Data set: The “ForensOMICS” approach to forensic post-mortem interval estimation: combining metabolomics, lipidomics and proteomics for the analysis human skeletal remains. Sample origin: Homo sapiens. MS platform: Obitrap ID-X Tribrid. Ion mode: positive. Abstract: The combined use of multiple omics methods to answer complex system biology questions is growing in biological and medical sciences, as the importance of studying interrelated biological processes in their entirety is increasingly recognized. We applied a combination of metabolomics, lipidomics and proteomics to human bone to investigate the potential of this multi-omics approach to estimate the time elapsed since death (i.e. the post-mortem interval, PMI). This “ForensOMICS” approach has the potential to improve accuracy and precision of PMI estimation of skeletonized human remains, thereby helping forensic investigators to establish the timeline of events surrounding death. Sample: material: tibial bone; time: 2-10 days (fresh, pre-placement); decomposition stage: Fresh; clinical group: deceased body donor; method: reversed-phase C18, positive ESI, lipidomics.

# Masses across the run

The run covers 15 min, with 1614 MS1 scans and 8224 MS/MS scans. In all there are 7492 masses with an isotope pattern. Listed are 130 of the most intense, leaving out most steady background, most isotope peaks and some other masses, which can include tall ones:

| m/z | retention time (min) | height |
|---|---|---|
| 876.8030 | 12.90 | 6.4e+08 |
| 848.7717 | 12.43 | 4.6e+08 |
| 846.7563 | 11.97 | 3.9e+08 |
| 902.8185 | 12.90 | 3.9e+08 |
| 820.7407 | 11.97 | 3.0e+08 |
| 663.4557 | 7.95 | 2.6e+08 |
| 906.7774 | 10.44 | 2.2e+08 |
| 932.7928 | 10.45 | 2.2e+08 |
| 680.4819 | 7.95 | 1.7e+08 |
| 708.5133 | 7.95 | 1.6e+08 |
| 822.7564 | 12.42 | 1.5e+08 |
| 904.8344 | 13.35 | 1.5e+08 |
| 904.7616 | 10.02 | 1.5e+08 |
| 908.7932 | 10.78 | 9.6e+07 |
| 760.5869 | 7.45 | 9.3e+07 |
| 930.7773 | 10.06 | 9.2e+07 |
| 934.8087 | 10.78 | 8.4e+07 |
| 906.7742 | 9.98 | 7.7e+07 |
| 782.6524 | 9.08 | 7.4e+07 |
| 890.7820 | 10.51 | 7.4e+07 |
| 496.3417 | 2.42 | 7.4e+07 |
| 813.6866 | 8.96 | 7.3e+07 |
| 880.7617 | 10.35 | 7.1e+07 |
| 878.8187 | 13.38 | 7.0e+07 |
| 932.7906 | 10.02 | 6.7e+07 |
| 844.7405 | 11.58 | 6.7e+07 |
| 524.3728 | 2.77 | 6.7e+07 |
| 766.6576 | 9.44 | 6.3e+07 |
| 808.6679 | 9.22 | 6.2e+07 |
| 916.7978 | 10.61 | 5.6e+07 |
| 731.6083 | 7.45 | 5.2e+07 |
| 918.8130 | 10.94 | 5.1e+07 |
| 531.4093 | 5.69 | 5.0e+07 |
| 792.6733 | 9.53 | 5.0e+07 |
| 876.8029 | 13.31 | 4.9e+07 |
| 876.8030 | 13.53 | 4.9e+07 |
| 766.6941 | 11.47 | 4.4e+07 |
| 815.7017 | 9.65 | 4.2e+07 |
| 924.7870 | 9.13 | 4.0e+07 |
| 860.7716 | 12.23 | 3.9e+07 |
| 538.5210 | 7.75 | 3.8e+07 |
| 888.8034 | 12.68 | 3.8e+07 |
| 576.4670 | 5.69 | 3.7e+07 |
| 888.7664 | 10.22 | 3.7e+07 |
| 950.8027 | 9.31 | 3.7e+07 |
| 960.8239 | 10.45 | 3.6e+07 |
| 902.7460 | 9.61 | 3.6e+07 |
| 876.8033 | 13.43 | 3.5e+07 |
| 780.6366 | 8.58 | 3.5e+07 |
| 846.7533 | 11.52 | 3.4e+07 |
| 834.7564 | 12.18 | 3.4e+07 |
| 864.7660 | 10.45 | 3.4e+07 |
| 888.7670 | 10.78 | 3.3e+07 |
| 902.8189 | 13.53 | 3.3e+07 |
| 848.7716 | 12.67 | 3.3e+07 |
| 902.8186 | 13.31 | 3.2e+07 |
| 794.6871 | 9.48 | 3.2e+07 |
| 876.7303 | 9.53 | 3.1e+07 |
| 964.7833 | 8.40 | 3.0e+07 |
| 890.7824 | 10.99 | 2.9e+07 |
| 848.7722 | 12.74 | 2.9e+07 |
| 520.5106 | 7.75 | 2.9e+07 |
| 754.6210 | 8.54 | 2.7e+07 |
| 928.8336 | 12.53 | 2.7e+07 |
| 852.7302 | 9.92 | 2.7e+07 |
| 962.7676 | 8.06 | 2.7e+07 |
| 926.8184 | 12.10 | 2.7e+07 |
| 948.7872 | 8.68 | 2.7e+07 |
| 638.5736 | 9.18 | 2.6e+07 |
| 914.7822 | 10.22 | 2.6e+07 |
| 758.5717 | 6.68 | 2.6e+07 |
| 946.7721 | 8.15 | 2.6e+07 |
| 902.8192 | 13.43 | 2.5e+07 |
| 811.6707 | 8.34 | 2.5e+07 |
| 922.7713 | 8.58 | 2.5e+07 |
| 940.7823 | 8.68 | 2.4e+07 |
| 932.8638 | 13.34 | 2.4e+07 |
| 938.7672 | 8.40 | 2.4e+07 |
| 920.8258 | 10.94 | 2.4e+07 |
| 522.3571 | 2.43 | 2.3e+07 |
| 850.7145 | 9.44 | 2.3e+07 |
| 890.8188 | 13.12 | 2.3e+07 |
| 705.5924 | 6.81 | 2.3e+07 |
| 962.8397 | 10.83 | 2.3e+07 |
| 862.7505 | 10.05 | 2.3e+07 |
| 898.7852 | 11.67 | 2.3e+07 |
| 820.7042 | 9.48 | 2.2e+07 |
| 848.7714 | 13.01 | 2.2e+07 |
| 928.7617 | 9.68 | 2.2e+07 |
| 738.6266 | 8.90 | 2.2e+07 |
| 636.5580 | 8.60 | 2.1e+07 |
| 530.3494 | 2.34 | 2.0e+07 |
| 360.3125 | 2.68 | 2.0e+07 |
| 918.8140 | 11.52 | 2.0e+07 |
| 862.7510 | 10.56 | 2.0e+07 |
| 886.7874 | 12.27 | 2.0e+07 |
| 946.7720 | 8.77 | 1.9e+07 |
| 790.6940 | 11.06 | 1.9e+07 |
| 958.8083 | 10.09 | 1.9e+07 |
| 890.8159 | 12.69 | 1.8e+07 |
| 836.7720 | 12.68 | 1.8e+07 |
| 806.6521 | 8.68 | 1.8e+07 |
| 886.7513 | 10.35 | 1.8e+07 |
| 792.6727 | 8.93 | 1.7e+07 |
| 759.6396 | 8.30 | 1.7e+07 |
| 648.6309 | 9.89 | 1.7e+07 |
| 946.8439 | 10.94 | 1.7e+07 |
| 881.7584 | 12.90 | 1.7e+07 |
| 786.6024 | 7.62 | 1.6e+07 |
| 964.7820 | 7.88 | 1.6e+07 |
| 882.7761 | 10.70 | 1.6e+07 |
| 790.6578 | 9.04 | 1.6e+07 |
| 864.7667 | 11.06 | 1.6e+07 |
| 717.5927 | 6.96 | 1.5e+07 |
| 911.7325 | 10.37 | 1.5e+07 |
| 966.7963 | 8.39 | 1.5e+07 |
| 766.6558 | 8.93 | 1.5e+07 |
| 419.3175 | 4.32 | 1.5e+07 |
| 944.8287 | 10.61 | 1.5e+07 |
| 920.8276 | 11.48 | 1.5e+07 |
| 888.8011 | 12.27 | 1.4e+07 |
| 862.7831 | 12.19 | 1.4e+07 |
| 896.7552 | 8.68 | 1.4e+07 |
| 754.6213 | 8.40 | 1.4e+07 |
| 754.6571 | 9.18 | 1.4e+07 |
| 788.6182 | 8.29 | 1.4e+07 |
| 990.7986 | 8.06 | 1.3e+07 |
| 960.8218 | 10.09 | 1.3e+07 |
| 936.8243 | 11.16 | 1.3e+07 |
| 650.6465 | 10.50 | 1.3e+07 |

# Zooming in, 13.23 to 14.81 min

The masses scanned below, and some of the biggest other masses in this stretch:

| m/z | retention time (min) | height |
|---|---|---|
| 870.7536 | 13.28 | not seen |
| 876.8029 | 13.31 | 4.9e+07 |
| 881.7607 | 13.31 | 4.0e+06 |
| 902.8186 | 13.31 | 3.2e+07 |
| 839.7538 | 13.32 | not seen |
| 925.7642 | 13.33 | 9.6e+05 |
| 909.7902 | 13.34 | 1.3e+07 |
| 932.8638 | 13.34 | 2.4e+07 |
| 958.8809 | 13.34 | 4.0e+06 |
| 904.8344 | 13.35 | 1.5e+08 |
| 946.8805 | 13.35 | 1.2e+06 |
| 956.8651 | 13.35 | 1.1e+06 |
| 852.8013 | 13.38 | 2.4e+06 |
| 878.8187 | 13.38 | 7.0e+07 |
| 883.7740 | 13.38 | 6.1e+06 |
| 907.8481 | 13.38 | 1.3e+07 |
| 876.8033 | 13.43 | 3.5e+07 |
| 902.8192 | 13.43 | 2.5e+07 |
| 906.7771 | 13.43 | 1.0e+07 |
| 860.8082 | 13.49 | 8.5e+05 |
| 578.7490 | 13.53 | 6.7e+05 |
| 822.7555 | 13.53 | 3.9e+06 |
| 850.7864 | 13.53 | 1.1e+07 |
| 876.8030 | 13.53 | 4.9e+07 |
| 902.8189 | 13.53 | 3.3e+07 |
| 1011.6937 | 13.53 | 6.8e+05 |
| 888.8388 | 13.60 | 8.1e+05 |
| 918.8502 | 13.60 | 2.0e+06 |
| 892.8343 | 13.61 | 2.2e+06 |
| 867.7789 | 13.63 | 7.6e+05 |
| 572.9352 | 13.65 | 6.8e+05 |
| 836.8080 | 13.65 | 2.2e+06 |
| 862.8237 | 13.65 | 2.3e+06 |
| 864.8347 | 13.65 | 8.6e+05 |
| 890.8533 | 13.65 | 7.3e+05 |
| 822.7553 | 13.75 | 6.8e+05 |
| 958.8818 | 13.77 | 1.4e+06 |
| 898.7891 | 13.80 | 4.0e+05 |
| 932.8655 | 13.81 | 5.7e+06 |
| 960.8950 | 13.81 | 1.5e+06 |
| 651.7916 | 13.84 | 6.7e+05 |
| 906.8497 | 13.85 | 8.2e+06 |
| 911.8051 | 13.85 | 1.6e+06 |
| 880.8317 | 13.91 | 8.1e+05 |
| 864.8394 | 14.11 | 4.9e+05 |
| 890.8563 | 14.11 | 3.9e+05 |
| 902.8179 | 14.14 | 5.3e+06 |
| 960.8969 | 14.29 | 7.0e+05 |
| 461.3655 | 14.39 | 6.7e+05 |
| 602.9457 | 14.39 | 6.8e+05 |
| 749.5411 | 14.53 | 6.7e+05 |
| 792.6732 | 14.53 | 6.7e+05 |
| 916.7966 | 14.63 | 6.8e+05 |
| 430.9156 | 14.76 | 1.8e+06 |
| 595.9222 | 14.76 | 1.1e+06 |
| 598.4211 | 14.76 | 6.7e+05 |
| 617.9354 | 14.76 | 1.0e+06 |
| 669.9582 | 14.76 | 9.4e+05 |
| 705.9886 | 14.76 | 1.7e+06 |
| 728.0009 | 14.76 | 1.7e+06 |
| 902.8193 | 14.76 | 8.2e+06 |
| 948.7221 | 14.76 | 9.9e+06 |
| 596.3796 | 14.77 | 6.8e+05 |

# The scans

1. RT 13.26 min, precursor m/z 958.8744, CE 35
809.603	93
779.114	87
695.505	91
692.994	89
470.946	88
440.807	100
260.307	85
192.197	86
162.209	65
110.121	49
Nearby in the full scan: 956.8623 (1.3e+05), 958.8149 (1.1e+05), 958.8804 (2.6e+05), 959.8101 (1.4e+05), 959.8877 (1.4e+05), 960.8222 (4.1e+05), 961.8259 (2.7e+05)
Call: Ion formula probably C61H114NO6+. The selected precursor is its M+2 isotope peak.

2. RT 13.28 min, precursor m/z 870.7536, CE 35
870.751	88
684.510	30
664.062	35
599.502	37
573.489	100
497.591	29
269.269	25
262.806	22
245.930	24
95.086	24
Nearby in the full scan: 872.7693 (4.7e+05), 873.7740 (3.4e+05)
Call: triacylglycerol; TG 52:5; C55H96O6; [M+NH4]+.
Peaks:
  870.751 precursor
  599.502 C39H67O4+
  573.489 C37H65O4+
  95.086 C7H11+

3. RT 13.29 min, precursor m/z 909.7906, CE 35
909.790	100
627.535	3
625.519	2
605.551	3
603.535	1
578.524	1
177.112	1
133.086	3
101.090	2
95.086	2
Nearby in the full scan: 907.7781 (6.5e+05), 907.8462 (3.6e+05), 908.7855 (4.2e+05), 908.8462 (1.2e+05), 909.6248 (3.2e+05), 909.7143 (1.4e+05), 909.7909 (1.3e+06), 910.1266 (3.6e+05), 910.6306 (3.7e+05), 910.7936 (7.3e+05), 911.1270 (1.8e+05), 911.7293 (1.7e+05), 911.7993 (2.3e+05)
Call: C57H106NaO6+; most likely C57H106O6 as [M+Na]+. No structure assigned. Likely class: Glycerolipids.
Peaks:
  909.790 precursor
  625.519 C39H70NaO4+
  605.551 C39H73O4+
  95.086 C7H11+

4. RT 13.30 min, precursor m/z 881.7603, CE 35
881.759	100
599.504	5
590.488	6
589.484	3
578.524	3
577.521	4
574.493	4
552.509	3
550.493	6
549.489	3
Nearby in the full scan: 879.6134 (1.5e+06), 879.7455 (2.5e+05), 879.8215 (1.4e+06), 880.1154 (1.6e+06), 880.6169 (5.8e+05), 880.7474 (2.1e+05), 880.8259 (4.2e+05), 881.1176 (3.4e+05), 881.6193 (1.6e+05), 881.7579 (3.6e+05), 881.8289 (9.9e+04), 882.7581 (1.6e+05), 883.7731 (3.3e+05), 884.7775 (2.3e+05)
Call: Ion formula probably C57H101O6+. This scan alone may not settle the call. The spectrum may be mixed.
Peaks:
  881.759 precursor
  599.504 C39H67O4+
  589.484 C37H65O5+
  577.521 C37H69O4+
  549.489 C35H65O4+

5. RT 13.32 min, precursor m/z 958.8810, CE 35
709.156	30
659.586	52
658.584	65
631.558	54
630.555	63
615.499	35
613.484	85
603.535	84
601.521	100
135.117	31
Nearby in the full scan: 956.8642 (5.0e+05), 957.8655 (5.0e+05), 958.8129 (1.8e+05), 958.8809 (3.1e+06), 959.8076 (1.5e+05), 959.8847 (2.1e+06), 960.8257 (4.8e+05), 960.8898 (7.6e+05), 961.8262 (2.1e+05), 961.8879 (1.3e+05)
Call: The ion is C61H116NO6+.

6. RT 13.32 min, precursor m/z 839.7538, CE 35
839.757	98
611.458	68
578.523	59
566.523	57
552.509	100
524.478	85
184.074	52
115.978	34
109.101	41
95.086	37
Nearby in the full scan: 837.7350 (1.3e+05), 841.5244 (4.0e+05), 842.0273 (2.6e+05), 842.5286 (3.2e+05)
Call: Fragments with one fitting formula: 109.101 C8H13+, 95.086 C7H11+.

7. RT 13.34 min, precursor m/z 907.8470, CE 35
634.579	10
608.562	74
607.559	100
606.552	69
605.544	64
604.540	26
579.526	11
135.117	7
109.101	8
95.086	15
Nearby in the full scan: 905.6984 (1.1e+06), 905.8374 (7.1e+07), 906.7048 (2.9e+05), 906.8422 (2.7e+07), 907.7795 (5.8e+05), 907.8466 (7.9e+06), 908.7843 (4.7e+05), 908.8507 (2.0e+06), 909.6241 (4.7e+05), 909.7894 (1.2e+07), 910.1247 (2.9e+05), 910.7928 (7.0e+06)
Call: The ion is C56H111N2O6+. This ion alone may not settle the call.

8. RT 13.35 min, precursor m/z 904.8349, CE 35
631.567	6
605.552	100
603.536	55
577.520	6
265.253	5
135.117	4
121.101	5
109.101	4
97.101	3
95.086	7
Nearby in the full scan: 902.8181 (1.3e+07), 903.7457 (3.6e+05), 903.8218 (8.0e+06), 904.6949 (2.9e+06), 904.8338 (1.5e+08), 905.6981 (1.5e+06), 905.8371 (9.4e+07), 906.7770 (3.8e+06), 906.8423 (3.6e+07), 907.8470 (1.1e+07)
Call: Elutes with scan 3, and the two masses fit one molecule, C57H106O6, as [M+Na]+ there and [M+NH4]+ here. Level 3: TG 54:2 | C57H106O6 | [M+NH4]+.
Peaks:
  631.567 C41H75O4+
  605.552 C39H73O4+
  603.536 C39H71O4+
  577.520 C37H69O4+
  265.253 C18H33O+
  121.101 C9H13+
  95.086 C7H11+

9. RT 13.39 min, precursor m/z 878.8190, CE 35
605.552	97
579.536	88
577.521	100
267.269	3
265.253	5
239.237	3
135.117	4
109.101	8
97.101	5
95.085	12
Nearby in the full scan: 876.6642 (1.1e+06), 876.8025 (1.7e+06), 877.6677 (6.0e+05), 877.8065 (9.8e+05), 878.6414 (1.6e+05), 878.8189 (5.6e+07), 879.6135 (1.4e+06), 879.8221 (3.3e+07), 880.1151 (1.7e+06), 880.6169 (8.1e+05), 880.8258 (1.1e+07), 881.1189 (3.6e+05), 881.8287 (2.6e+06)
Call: Lipid: TG 52:1 (C55H104O6, [M+NH4]+). Only the total of carbons and double bonds is known.
Peaks:
  605.552 C39H73O4+
  579.536 C37H71O4+
  577.521 C37H69O4+
  265.253 C18H33O+
  109.101 C8H13+
  97.101 C7H13+
  95.085 C7H11+

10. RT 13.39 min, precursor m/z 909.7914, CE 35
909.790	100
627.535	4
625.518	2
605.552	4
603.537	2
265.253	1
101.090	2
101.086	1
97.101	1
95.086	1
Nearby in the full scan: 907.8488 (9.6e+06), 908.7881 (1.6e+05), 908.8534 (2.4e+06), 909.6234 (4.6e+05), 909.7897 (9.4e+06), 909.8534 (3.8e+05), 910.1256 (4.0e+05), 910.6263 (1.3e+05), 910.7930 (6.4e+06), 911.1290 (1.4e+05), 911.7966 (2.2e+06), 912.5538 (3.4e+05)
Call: Comes out with scan 8, and together they fit one molecule, C57H106O6, as [M+NH4]+ there and [M+Na]+ here. So this ion is probably C57H106NaO6+.
Peaks:
  909.790 precursor
  625.518 C39H70NaO4+
  605.552 C39H73O4+
  603.537 C39H71O4+
  265.253 C18H33O+
  97.101 C7H13+
  95.086 C7H11+

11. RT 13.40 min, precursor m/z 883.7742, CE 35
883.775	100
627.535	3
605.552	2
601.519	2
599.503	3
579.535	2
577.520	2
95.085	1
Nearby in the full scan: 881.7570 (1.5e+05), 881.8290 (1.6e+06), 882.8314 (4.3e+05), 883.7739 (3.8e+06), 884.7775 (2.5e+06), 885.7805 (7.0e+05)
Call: Elutes with scan 9, and the two masses fit one molecule, C55H104O6, as [M+NH4]+ there and [M+Na]+ here. So this ion is probably C55H104NaO6+.
Peaks:
  883.775 precursor
  627.535 C39H72NaO4+
  605.552 C39H73O4+
  599.503 C37H68NaO4+
  577.520 C37H69O4+
  95.085 C7H11+

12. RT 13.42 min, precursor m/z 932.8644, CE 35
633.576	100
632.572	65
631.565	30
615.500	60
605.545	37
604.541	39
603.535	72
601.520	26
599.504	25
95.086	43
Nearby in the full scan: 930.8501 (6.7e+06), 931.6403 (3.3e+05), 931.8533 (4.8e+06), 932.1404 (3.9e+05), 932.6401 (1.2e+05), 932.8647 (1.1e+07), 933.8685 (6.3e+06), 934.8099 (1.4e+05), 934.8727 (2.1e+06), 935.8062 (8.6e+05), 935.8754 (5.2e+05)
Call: The ion is C59H114NO6+. Likely class: Glycerolipids.
Peaks:
  632.572 C41H76O4+•
  631.565 C41H75O4+
  604.541 C39H72O4+•
  603.535 C39H71O4+
  95.086 C7H11+

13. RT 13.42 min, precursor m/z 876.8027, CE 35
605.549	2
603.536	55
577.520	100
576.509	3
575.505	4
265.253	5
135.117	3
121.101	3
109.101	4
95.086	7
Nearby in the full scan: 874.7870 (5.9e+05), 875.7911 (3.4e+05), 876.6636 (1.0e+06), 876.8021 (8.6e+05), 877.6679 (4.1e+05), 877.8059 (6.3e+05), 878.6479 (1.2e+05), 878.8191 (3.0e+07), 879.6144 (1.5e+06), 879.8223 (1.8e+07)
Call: C55H106NO6+; most likely C55H102O6 as [M+NH4]+. No structure assigned. Likely class: Glycerolipids.
Peaks:
  603.536 C39H71O4+
  577.520 C37H69O4+
  575.505 C37H67O4+
  265.253 C18H33O+
  95.086 C7H11+

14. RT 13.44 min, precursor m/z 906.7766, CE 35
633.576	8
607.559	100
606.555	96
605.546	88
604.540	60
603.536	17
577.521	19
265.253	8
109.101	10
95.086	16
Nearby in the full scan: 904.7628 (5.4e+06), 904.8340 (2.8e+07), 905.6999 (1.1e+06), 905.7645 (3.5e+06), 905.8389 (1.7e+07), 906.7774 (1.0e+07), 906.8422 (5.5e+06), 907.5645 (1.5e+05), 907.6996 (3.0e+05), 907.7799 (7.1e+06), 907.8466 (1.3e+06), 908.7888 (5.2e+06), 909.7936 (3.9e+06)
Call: Ion formula probably C55H104NO8+. This scan alone may not settle the call.

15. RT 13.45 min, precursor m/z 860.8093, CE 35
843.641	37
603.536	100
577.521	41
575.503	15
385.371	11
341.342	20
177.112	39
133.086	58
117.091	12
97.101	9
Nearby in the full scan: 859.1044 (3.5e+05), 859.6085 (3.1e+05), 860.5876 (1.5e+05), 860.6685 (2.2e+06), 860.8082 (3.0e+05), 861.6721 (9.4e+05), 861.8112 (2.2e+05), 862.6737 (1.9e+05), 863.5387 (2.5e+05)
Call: Ion formula probably C55H106NO5+. The spectrum may be mixed.
Peaks:
  603.536 C39H71O4+
  577.521 C37H69O4+
  575.503 C37H67O4+
  385.371 C27H47N+•
  341.342 C22H45O2+
  117.091 C6H13O2+
  97.101 C7H13+

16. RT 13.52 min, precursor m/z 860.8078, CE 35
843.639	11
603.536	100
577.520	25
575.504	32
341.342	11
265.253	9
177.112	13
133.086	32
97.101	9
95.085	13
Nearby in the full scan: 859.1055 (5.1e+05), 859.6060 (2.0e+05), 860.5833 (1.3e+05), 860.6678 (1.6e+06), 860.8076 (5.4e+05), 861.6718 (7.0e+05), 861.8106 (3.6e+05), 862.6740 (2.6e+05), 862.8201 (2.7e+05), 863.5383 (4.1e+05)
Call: C55H106NO5+; most likely C55H102O5 as [M+NH4]+. No structure assigned. Likely class: Glycerolipids.
Peaks:
  603.536 C39H71O4+
  577.520 C37H69O4+
  575.504 C37H67O4+
  341.342 C22H45O2+
  265.253 C18H33O+
  97.101 C7H13+
  95.085 C7H11+

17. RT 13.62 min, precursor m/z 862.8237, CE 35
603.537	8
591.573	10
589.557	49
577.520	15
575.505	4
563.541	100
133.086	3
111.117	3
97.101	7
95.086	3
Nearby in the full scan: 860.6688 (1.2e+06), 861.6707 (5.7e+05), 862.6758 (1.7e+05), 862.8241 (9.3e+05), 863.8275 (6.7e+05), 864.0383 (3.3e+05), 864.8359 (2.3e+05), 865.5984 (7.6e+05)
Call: Ion formula probably C55H108NO5+.
Peaks:
  591.573 C39H75O3+
  589.557 C39H73O3+
  577.520 C37H69O4+
  563.541 C37H71O3+
  97.101 C7H13+

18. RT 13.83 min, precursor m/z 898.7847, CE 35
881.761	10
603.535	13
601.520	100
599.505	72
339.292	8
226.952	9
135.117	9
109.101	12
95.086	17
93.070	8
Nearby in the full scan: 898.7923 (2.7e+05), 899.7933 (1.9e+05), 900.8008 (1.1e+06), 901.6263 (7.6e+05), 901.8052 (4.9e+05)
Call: C57H104NO6+; most likely C57H100O6 as [M+NH4]+. No structure assigned. Likely class: Glycerolipids.
Peaks:
  881.761 C57H101O6+ (NH3 lost)
  603.535 C39H71O4+
  601.520 C39H69O4+
  599.505 C39H67O4+
  135.117 C10H15+
  109.101 C8H13+
  95.086 C7H11+
  93.070 C7H9+

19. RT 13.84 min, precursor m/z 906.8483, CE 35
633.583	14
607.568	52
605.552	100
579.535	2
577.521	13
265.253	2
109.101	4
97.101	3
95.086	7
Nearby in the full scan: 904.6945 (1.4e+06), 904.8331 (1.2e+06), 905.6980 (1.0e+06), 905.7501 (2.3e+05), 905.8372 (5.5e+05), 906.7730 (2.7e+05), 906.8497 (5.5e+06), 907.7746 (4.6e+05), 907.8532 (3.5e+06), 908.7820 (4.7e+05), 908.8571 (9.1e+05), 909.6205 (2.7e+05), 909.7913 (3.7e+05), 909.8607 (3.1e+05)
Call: triacylglycerol; TG 54:1; C57H108O6; [M+NH4]+.
Peaks:
  633.583 C41H77O4+
  607.568 C39H75O4+
  605.552 C39H73O4+
  577.521 C37H69O4+
  95.086 C7H11+

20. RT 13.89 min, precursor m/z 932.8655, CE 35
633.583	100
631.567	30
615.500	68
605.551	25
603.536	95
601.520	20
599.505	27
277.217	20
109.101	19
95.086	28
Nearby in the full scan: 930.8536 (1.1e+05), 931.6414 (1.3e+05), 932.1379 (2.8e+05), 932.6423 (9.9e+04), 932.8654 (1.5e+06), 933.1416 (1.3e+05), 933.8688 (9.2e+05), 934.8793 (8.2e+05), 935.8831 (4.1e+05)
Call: Lipid: TG 56:2 (C59H110O6, [M+NH4]+).
Peaks:
  633.583 C41H77O4+
  631.567 C41H75O4+
  605.551 C39H73O4+
  603.536 C39H71O4+
  277.217 C18H29O2+
  109.101 C8H13+
  95.086 C7H11+

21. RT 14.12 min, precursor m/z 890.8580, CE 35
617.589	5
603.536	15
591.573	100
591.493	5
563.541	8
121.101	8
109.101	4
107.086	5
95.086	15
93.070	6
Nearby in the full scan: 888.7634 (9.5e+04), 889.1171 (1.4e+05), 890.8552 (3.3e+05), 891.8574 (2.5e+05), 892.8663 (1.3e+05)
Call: C57H112NO5+; most likely C57H108O5 as [M+NH4]+. No structure assigned. Likely class: Glycerolipids.
Peaks:
  617.589 C41H77O3+
  591.573 C39H75O3+
  563.541 C37H71O3+
  121.101 C9H13+
  109.101 C8H13+
  107.086 C8H11+
  95.086 C7H11+
  93.070 C7H9+

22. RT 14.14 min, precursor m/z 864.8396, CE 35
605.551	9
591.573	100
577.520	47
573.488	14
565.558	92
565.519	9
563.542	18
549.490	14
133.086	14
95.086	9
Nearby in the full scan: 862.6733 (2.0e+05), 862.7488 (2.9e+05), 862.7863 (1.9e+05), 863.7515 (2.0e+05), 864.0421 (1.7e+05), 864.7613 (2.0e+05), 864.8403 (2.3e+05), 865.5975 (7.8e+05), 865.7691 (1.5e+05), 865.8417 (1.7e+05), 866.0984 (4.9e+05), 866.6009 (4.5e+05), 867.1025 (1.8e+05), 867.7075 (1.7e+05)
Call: Ion formula probably C55H110NO5+.
Peaks:
  591.573 C39H75O3+
  565.558 C37H73O3+
  565.519 C36H69O4+
  563.542 C37H71O3+
  95.086 C7H11+

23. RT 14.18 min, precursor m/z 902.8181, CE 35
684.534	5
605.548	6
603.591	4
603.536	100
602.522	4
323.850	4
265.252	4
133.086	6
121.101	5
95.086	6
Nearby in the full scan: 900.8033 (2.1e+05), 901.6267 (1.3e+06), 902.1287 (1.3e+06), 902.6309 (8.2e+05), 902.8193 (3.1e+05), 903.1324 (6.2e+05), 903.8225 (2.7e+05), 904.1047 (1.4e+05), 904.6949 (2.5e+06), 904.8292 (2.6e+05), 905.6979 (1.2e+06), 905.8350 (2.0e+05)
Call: Ion formula probably C57H108NO6+.
Peaks:
  603.536 C39H71O4+
  265.252 C18H33O+
  121.101 C9H13+
  95.086 C7H11+

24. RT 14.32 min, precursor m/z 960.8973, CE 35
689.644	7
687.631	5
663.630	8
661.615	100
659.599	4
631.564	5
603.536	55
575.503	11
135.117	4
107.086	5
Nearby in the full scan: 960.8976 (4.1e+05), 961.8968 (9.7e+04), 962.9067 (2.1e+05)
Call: triacylglycerol; TG 58:2; C61H114O6; [M+NH4]+.
Peaks:
  689.644 C45H85O4+
  687.631 C45H83O4+
  663.630 C43H83O4+
  661.615 C43H81O4+
  659.599 C43H79O4+
  631.564 C41H75O4+
  603.536 C39H71O4+
  575.503 C37H67O4+
  135.117 C10H15+
  107.086 C8H11+

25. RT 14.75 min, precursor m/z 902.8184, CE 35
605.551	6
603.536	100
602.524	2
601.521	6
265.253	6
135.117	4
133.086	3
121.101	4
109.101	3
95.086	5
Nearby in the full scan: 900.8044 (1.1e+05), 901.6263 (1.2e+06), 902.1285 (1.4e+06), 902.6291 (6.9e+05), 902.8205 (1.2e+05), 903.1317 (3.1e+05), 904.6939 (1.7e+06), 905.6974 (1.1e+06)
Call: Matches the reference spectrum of TG 54:3: C57H104O6, ion [M+NH4]+.
Peaks:
  605.551 C39H73O4+
  603.536 C39H71O4+
  601.521 C39H69O4+
  265.253 C18H33O+
  135.117 C10H15+
  121.101 C9H13+
  109.101 C8H13+
  95.086 C7H11+

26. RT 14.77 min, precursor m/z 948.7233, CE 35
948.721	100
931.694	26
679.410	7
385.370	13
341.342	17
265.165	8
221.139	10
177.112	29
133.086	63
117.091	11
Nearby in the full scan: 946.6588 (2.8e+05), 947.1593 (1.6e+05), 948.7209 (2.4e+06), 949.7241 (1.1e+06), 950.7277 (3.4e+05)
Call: C48H102NO16+; most likely C48H98O16 as [M+NH4]+. No structure assigned.
Peaks:
  948.721 precursor
  931.694 C48H99O16+ (NH3 lost)
  679.410 C30H63O16+
  385.370 C24H49O3+
  341.342 C22H45O2+
  265.165 C12H25O6+
  221.139 C10H21O5+
  177.112 C8H17O4+
  117.091 C6H13O2+
Candidates for C48H98O16 [M+NH4]+, with the chance of each:
  CCCCCCCCCCCCCCCCCCOCCOCCOCCOCCOCCOCCOCCOCCOCCOCCOCCOCCOCCOCCOCCO, p=0.18
  something else, p=0.82

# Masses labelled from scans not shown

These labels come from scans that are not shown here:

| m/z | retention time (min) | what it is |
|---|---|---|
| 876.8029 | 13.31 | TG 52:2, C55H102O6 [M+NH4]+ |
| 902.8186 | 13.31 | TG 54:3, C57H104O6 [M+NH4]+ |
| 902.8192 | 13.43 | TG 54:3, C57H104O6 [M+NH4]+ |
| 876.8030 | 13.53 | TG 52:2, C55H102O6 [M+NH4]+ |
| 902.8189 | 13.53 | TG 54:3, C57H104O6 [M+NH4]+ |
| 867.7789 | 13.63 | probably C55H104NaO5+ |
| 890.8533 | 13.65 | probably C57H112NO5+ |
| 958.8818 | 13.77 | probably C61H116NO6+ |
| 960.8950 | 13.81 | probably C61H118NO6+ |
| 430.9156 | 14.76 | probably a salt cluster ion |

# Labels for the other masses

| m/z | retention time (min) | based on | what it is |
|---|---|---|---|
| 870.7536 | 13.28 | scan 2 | TG 52:5, C55H96O6 [M+NH4]+ (not in the survey scan, so doubtful) |
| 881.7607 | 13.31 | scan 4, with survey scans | probably an isotope peak of 880.7589, and not the ion that its scan alone suggests |
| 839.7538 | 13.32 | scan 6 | unknown |
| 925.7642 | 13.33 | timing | probably [M+K]+ of the molecule that gives 904.8344 (TG 54:2) |
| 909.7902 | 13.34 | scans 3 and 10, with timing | probably [M+Na]+ of the molecule that gives 904.8344 (TG 54:2) |
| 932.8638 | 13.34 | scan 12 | C59H114NO6+ |
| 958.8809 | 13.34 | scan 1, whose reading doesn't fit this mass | unknown |
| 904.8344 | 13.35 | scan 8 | TG 54:2, C57H106O6 [M+NH4]+ |
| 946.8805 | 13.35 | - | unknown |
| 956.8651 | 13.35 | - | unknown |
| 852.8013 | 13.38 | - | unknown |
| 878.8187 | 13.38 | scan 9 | TG 52:1, C55H104O6 [M+NH4]+ |
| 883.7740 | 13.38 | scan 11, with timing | probably [M+Na]+ of the molecule that gives 878.8187 (TG 52:1) |
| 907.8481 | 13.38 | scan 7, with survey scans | probably an isotope peak of 904.8344, and not the ion that its scan alone suggests |
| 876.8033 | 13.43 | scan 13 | probably C55H102O6 [M+NH4]+ |
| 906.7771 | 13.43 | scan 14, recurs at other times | tentatively C55H104NO8+ (perhaps background, or a peak's tail) |
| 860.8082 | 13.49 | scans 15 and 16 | probably C55H102O5 [M+NH4]+ |
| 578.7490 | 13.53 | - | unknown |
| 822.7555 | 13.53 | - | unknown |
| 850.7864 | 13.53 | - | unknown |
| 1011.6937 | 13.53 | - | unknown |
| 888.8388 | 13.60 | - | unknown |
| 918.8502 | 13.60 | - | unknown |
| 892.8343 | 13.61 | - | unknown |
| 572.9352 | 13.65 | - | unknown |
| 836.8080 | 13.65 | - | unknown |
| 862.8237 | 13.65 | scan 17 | tentatively C55H108NO5+ |
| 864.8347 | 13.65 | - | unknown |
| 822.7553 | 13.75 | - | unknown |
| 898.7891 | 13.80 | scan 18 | probably C57H100O6 [M+NH4]+ |
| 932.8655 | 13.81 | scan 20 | TG 56:2, C59H110O6 [M+NH4]+ |
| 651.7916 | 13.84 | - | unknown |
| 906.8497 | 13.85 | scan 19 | TG 54:1, C57H108O6 [M+NH4]+ |
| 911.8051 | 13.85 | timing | probably [M+Na]+ of the molecule that gives 906.8497 (TG 54:1) |
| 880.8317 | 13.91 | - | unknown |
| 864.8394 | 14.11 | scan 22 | tentatively C55H110NO5+ |
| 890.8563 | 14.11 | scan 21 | probably C57H108O5 [M+NH4]+ |
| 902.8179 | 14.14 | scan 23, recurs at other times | tentatively C57H108NO6+ (perhaps background, or a peak's tail) |
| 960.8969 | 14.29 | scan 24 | TG 58:2, C61H114O6 [M+NH4]+ |
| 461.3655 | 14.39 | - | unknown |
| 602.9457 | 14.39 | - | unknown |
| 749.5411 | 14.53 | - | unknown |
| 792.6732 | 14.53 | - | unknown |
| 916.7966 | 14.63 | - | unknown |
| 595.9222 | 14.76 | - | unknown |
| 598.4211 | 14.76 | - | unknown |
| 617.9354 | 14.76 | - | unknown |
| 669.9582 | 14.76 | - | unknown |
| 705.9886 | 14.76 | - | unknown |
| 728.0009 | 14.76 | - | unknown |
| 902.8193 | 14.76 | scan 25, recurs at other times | putatively TG 54:3, C57H104O6 [M+NH4]+ (perhaps background, or a peak's tail) |
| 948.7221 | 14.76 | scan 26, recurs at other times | probably C48H98O16 [M+NH4]+ (perhaps background, or a peak's tail) |
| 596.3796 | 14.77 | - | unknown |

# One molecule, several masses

- At 13.35 min, 3 masses probably come from one molecule, TG 54:2 (C57H106O6): 904.8344 [M+NH4]+, 909.7902 [M+Na]+ and 925.7642 [M+K]+.
- At 13.38 min, 2 masses probably come from one molecule, TG 52:1 (C55H104O6): 878.8187 [M+NH4]+ and 883.7740 [M+Na]+.
- At 13.85 min, 2 masses probably come from one molecule, TG 54:1 (C57H108O6): 906.8497 [M+NH4]+ and 911.8051 [M+Na]+.